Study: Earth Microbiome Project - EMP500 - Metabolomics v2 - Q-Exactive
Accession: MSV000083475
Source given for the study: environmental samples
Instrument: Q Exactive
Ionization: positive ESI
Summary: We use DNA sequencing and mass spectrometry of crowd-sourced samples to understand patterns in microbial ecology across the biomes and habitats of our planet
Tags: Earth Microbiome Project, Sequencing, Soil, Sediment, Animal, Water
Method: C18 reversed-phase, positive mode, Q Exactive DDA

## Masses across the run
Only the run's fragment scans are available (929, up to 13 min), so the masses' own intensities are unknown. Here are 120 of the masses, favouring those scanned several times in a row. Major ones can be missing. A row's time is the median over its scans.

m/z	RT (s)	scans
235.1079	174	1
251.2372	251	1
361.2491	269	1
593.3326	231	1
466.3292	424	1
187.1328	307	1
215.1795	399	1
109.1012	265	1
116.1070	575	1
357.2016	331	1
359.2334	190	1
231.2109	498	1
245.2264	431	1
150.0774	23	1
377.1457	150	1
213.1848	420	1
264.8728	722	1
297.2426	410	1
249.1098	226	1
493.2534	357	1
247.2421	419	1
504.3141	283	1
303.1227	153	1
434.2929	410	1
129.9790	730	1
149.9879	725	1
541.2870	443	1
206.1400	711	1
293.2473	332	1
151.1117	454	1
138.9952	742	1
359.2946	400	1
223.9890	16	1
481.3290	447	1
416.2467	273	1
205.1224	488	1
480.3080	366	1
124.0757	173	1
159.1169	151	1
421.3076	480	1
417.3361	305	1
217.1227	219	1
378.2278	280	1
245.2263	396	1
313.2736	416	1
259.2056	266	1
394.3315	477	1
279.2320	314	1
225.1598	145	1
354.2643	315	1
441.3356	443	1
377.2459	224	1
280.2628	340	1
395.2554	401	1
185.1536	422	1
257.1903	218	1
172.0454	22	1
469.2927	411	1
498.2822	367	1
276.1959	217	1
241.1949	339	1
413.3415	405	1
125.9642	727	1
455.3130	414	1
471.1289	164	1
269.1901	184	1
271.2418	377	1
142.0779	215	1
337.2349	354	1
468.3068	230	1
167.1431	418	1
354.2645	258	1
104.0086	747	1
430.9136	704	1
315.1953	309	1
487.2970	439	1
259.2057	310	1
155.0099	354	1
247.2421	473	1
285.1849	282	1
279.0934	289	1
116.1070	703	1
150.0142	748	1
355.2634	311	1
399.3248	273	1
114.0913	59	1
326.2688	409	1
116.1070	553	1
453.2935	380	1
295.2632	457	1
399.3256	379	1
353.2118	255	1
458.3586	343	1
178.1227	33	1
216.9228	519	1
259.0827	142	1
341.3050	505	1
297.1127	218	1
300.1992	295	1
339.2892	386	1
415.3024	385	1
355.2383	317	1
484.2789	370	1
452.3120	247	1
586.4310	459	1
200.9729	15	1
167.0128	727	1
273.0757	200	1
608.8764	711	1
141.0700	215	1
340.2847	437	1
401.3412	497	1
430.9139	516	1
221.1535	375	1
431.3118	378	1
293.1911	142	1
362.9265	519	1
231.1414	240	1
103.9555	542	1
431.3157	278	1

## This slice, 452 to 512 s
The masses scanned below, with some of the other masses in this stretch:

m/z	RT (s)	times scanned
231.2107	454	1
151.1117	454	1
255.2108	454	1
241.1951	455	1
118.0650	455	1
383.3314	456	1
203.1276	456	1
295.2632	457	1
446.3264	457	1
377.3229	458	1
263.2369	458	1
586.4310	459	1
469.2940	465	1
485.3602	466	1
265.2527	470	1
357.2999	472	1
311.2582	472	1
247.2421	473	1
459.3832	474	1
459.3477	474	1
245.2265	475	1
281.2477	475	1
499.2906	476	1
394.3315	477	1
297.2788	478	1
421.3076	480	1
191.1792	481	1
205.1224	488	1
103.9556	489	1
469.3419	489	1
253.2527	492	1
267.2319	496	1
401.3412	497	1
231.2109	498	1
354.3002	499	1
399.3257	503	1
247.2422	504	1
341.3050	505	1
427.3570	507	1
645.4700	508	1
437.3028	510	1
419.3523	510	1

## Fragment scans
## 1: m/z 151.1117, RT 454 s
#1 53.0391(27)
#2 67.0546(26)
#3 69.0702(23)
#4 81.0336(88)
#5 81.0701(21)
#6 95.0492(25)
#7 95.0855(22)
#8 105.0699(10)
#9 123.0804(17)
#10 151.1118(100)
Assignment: The ion is C10H15O+. Confidence 1.00.
Peak formulas, by exact mass: 53.0391 C4H5+ (loss of C6H10O) | 67.0546 C5H7+ (loss of C5H8O) | 69.0702 C5H9+ (loss of C5H6O) | 81.0336 C5H5O+ (loss of C5H10) | 81.0701 C6H9+ (loss of C4H6O) | 95.0492 C6H7O+ (loss of C4H8) | 95.0855 C7H11+ (loss of C3H4O) | 105.0699 C8H9+ (loss of C2H6O) | 123.0804 C8H11O+ (loss of C2H4) | 151.1118 C10H15O+ (precursor)

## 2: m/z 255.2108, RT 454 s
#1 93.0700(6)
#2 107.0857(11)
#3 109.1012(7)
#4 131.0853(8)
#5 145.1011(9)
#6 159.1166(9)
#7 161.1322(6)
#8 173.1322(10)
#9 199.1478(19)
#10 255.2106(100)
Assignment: The ion is C19H27+. Confidence 1.00.
Peak formulas, by exact mass: 93.0700 C7H9+ | 107.0857 C8H11+ | 109.1012 C8H13+ | 131.0853 C10H11+ | 145.1011 C11H13+ | 159.1166 C12H15+ (loss of C7H12) | 161.1322 C12H17+ (loss of C7H10) | 173.1322 C13H17+ (loss of C6H10) | 199.1478 C15H19+ (loss of C4H8) | 255.2106 C19H27+ (precursor)

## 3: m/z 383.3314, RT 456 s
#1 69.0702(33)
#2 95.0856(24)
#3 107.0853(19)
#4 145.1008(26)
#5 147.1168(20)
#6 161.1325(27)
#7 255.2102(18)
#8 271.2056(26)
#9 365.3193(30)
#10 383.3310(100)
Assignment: The ion is C27H43O+. Confidence 0.99.
Peak formulas, by exact mass: 69.0702 C5H9+ | 95.0856 C7H11+ | 107.0853 C8H11+ | 145.1008 C11H13+ | 147.1168 C11H15+ | 161.1325 C12H17+ | 255.2102 C19H27+ | 271.2056 C19H27O+ | 365.3193 C27H41+ (loss of H2O) | 383.3310 C27H43O+ (precursor)

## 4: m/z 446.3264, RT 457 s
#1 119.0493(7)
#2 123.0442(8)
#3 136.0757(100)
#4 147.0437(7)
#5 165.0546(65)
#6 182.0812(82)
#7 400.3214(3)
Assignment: The ion is C27H44NO4+. Confidence 1.00. Likely class: Carboxylic acids and derivatives.
Peak formulas, by exact mass: 119.0493 C8H7O+ | 123.0442 C7H7O2+ | 136.0757 C8H10NO+ | 147.0437 C9H7O2+ | 165.0546 C9H9O3+ | 182.0812 C9H12NO3+

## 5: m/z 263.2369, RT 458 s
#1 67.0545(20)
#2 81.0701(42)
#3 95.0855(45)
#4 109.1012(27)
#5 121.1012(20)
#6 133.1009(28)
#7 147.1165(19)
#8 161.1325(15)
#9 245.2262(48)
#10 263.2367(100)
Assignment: The ion is C18H31O+. Confidence 1.00.
Peak formulas, by exact mass: 67.0545 C5H7+ | 81.0701 C6H9+ | 95.0855 C7H11+ | 109.1012 C8H13+ | 121.1012 C9H13+ | 133.1009 C10H13+ | 147.1165 C11H15+ | 161.1325 C12H17+ | 245.2262 C18H29+ (loss of H2O) | 263.2367 C18H31O+ (precursor)

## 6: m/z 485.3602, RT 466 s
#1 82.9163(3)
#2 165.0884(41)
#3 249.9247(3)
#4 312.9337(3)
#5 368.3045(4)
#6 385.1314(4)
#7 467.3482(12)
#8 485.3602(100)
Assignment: Ion C29H50NaO4+; neutral C29H50O4, RDBE 5; structure open.
Peak formulas, by exact mass: 165.0884 C8H14NaO2+ | 467.3482 C29H48NaO3+ (loss of H2O) | 485.3602 C29H50NaO4+ (precursor)

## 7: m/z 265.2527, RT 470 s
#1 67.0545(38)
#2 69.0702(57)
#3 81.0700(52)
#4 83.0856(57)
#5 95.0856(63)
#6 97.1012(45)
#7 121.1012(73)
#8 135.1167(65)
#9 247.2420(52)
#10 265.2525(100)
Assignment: The ion is C18H33O+. Confidence 1.00.
Peak formulas, by exact mass: 67.0545 C5H7+ | 69.0702 C5H9+ | 81.0700 C6H9+ | 83.0856 C6H11+ | 95.0856 C7H11+ | 97.1012 C7H13+ | 121.1012 C9H13+ | 135.1167 C10H15+ | 247.2420 C18H31+ (loss of H2O) | 265.2525 C18H33O+ (precursor)

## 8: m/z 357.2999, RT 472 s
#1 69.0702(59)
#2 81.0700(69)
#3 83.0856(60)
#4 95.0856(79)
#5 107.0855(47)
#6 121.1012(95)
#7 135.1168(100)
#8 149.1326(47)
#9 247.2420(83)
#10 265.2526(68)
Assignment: C21H40O4, seen as [M+H]+: MG 18:1. The chain is known only by its carbons and double bonds.
Peak formulas, by exact mass: 69.0702 C5H9+ | 81.0700 C6H9+ | 83.0856 C6H11+ | 95.0856 C7H11+ | 107.0855 C8H11+ | 121.1012 C9H13+ | 135.1168 C10H15+ | 149.1326 C11H17+ | 247.2420 C18H31+ | 265.2526 C18H33O+ (loss of C3H8O3)

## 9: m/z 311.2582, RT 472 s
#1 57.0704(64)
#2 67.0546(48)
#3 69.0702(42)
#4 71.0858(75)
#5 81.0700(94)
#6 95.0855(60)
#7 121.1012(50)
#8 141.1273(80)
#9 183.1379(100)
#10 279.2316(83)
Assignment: The ion is C19H35O3+. Confidence 1.00.
Peak formulas, by exact mass: 57.0704 C4H9+ | 67.0546 C5H7+ | 69.0702 C5H9+ | 71.0858 C5H11+ | 81.0700 C6H9+ | 95.0855 C7H11+ | 121.1012 C9H13+ | 141.1273 C9H17O+ | 183.1379 C11H19O2+ | 279.2316 C18H31O2+ (loss of CH4O)

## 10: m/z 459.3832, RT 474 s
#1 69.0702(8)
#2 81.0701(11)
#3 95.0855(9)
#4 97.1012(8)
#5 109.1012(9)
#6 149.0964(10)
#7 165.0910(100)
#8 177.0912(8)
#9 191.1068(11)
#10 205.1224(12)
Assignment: The ion is C30H51O3+. Confidence 1.00. Likely class: Prenol lipids.
Peak formulas, by exact mass: 69.0702 C5H9+ | 81.0701 C6H9+ | 95.0855 C7H11+ | 97.1012 C7H13+ | 109.1012 C8H13+ | 149.0964 C10H13O+ | 165.0910 C10H13O2+ | 177.0912 C11H13O2+ | 191.1068 C12H15O2+ | 205.1224 C13H17O2+

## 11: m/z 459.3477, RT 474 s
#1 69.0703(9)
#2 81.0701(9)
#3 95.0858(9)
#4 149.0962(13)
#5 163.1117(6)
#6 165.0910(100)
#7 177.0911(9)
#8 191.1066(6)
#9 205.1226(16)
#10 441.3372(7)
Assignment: The ion is C29H47O4+. Confidence 1.00.
Peak formulas, by exact mass: 69.0703 C5H9+ | 81.0701 C6H9+ | 95.0858 C7H11+ | 149.0962 C10H13O+ | 163.1117 C11H15O+ | 165.0910 C10H13O2+ | 177.0911 C11H13O2+ | 191.1066 C12H15O2+ | 205.1226 C13H17O2+ | 441.3372 C29H45O3+ (loss of H2O)

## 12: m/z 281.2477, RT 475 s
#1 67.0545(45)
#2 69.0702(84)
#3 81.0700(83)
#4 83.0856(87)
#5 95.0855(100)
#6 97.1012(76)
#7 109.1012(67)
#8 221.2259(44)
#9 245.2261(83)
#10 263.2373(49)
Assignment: The ion is C18H33O2+. Confidence 1.00. Likely class: Fatty Acyls.
Peak formulas, by exact mass: 67.0545 C5H7+ | 69.0702 C5H9+ | 81.0700 C6H9+ | 83.0856 C6H11+ | 95.0855 C7H11+ | 97.1012 C7H13+ | 109.1012 C8H13+ | 221.2259 C16H29+ (loss of C2H4O2) | 245.2261 C18H29+ (loss of 2 H2O) | 263.2373 C18H31O+ (loss of H2O)

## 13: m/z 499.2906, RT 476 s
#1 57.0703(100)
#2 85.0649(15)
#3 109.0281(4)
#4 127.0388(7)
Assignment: The ion is C26H43O9+. Confidence 0.90.
Peak formulas, by exact mass: 57.0703 C4H9+ | 85.0649 C5H9O+ | 109.0281 C6H5O2+ | 127.0388 C6H7O3+
Candidates, with the chance of each: CC(C)(C)C(=O)OCC(O)C1OC(OC(=O)C(C)(C)C)C(OC(=O)C(C)(C)C)C1OC(=O)C(C)(C)C as [M+H-H2O]+, p=0.18 | CCC(C)C(=O)OCC1OC(O)C(OC(=O)C(C)CC)C(OC(=O)C(C)CC)C1OC(=O)C(C)CC as [M+H-H2O]+, p=0.10 | CC(C)(C)C(=O)OCC1OC(O)C(OC(=O)C(C)(C)C)C(OC(=O)C(C)(C)C)C1OC(=O)C(C)(C)C as [M+H-H2O]+, p=0.10 | CC(C)(C)C(=O)OCC1OC=C(OC(=O)C(C)(C)C)C(OC(=O)C(C)(C)C)C1OC(=O)C(C)(C)C as [M+H]+, p=0.09 | CC(C)(C)C(=O)OCC(O)C(OC(=O)C(C)(C)C)C(OC(=O)C(C)(C)C)C(C=O)OC(=O)C(C)(C)C as [M+H-H2O]+, p=0.05 | none of these, p=0.48

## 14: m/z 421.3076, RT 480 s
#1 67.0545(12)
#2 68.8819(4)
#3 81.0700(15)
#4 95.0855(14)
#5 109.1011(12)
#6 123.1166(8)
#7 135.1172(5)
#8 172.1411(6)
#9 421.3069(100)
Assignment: The ion is C27H42NaO2+. This ion alone may not settle the call. Confidence 0.98.
Peak formulas, by exact mass: 67.0545 C5H7+ | 81.0700 C6H9+ | 95.0855 C7H11+ | 109.1011 C8H13+ | 123.1166 C9H15+ | 135.1172 C10H15+ | 421.3069 C27H42NaO2+ (precursor)

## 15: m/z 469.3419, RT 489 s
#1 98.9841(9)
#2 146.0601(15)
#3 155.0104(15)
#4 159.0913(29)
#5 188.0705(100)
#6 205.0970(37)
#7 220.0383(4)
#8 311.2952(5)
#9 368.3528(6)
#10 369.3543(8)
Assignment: Level 3: related to FA 17:1 amide of tryptophan, with +CH2 (+14.0157 Da). Formula C29H44N2O3, [M+H]+. The formula is firmer than the structure.
Peak formulas, by exact mass: 146.0601 C9H8NO+ | 159.0913 C10H11N2+ | 188.0705 C11H10NO2+ | 205.0970 C11H13N2O2+ | 311.2952 C20H39O2+

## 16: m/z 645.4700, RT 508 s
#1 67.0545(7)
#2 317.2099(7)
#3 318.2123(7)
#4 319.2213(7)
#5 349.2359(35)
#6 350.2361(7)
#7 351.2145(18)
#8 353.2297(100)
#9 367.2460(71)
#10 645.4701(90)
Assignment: Tentatively CCCCCCCCC(O)C1CCC(C2CCC(C(O)CCCCCCCCCC(O)CCCCC3=CC(C)OC3=O)O2)O1 or a related isomer (C37H66O7, [M+Na]+). Confidence 0.53.
Peak formulas, by exact mass: 67.0545 C5H7+ | 349.2359 C19H34NaO4+ | 351.2145 C18H32NaO5+ | 353.2297 C18H34NaO5+ | 367.2460 C19H36NaO5+ | 645.4701 C37H66NaO7+ (precursor)

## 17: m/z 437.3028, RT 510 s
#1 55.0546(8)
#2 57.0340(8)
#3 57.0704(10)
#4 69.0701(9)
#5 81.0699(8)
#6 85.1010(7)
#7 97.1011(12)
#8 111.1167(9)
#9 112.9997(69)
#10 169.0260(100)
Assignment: Ion C22H46O6P+, likely [M+H]+ of C22H45O6P; structure open. Confidence 0.74.
Peak formulas, by exact mass: 55.0546 C4H7+ | 57.0340 C3H5O+ | 57.0704 C4H9+ | 69.0701 C5H9+ | 81.0699 C6H9+ | 85.1010 C6H13+ | 97.1011 C7H13+ | 111.1167 C8H15+ | 112.9997 CH6O4P+ | 169.0260 C4H10O5P+
Candidates for C22H45O6P [M+H]+, with the chance of each: CCCCCCCCC=CCCCCCCCCOCC(O)COP(=O)(O)OC (in silico), p=0.14 | CCCCCCCCCCCCCCCCCC1OCC(COP(=O)(O)OC)O1 (in silico), p=0.03 | none of these, p=0.83

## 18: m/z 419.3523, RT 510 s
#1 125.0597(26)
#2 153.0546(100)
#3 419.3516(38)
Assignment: Ion C27H47O3+, likely [M+H]+ of C27H46O3; structure open. Confidence 0.89.
Peak formulas, by exact mass: 125.0597 C7H9O2+ | 153.0546 C8H9O3+ | 419.3516 C27H47O3+ (precursor)
Candidates for C27H46O3 [M+H]+, with the chance of each: CCCCCCCCCCCCCCCCCCCCC1=CC(=O)C=C(OC)C1=O (in silico), p=0.08 | COc1c(O)cc(O)cc1CCC(C)CCCC(C)CCCC(C)CCC=C(C)C, p=0.04 | none of these, p=0.88

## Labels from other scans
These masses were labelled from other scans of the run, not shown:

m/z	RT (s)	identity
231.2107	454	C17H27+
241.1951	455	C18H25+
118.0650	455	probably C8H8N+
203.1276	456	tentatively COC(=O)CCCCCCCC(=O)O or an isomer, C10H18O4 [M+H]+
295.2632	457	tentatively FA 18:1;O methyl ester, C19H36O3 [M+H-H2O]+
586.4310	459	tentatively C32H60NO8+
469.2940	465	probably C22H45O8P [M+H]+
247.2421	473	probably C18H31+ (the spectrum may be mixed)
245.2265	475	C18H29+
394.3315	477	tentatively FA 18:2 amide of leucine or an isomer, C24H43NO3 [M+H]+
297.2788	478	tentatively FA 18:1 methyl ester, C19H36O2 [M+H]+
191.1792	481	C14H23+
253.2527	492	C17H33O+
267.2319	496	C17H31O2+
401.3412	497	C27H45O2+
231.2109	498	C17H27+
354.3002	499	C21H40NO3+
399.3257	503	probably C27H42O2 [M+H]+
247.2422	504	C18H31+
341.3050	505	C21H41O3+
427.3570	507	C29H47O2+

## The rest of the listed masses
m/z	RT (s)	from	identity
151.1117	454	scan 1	C10H15O+
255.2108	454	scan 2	C19H27+
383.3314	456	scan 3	C27H43O+
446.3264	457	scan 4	C27H44NO4+
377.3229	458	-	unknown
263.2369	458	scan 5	C18H31O+
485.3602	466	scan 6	C29H50NaO4+
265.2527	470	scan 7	C18H33O+
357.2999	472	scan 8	putatively MG 18:1, C21H40O4 [M+H]+
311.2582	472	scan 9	C19H35O3+
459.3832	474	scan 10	C30H51O3+
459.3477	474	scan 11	C29H47O4+
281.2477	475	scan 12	C18H33O2+
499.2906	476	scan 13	C26H43O9+
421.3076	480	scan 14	probably C27H42NaO2+
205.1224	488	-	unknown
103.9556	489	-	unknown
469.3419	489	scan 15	probably C29H44N2O3 [M+H]+
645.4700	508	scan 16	tentatively CCCCCCCCC(O)C1CCC(C2CCC(C(O)CCCCCCCCCC(O)CCCCC3=CC(C)OC3=O)O2)O1 or an isomer, C37H66O7 [M+Na]+
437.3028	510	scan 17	probably C22H45O6P [M+H]+
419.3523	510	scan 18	probably C27H46O3 [M+H]+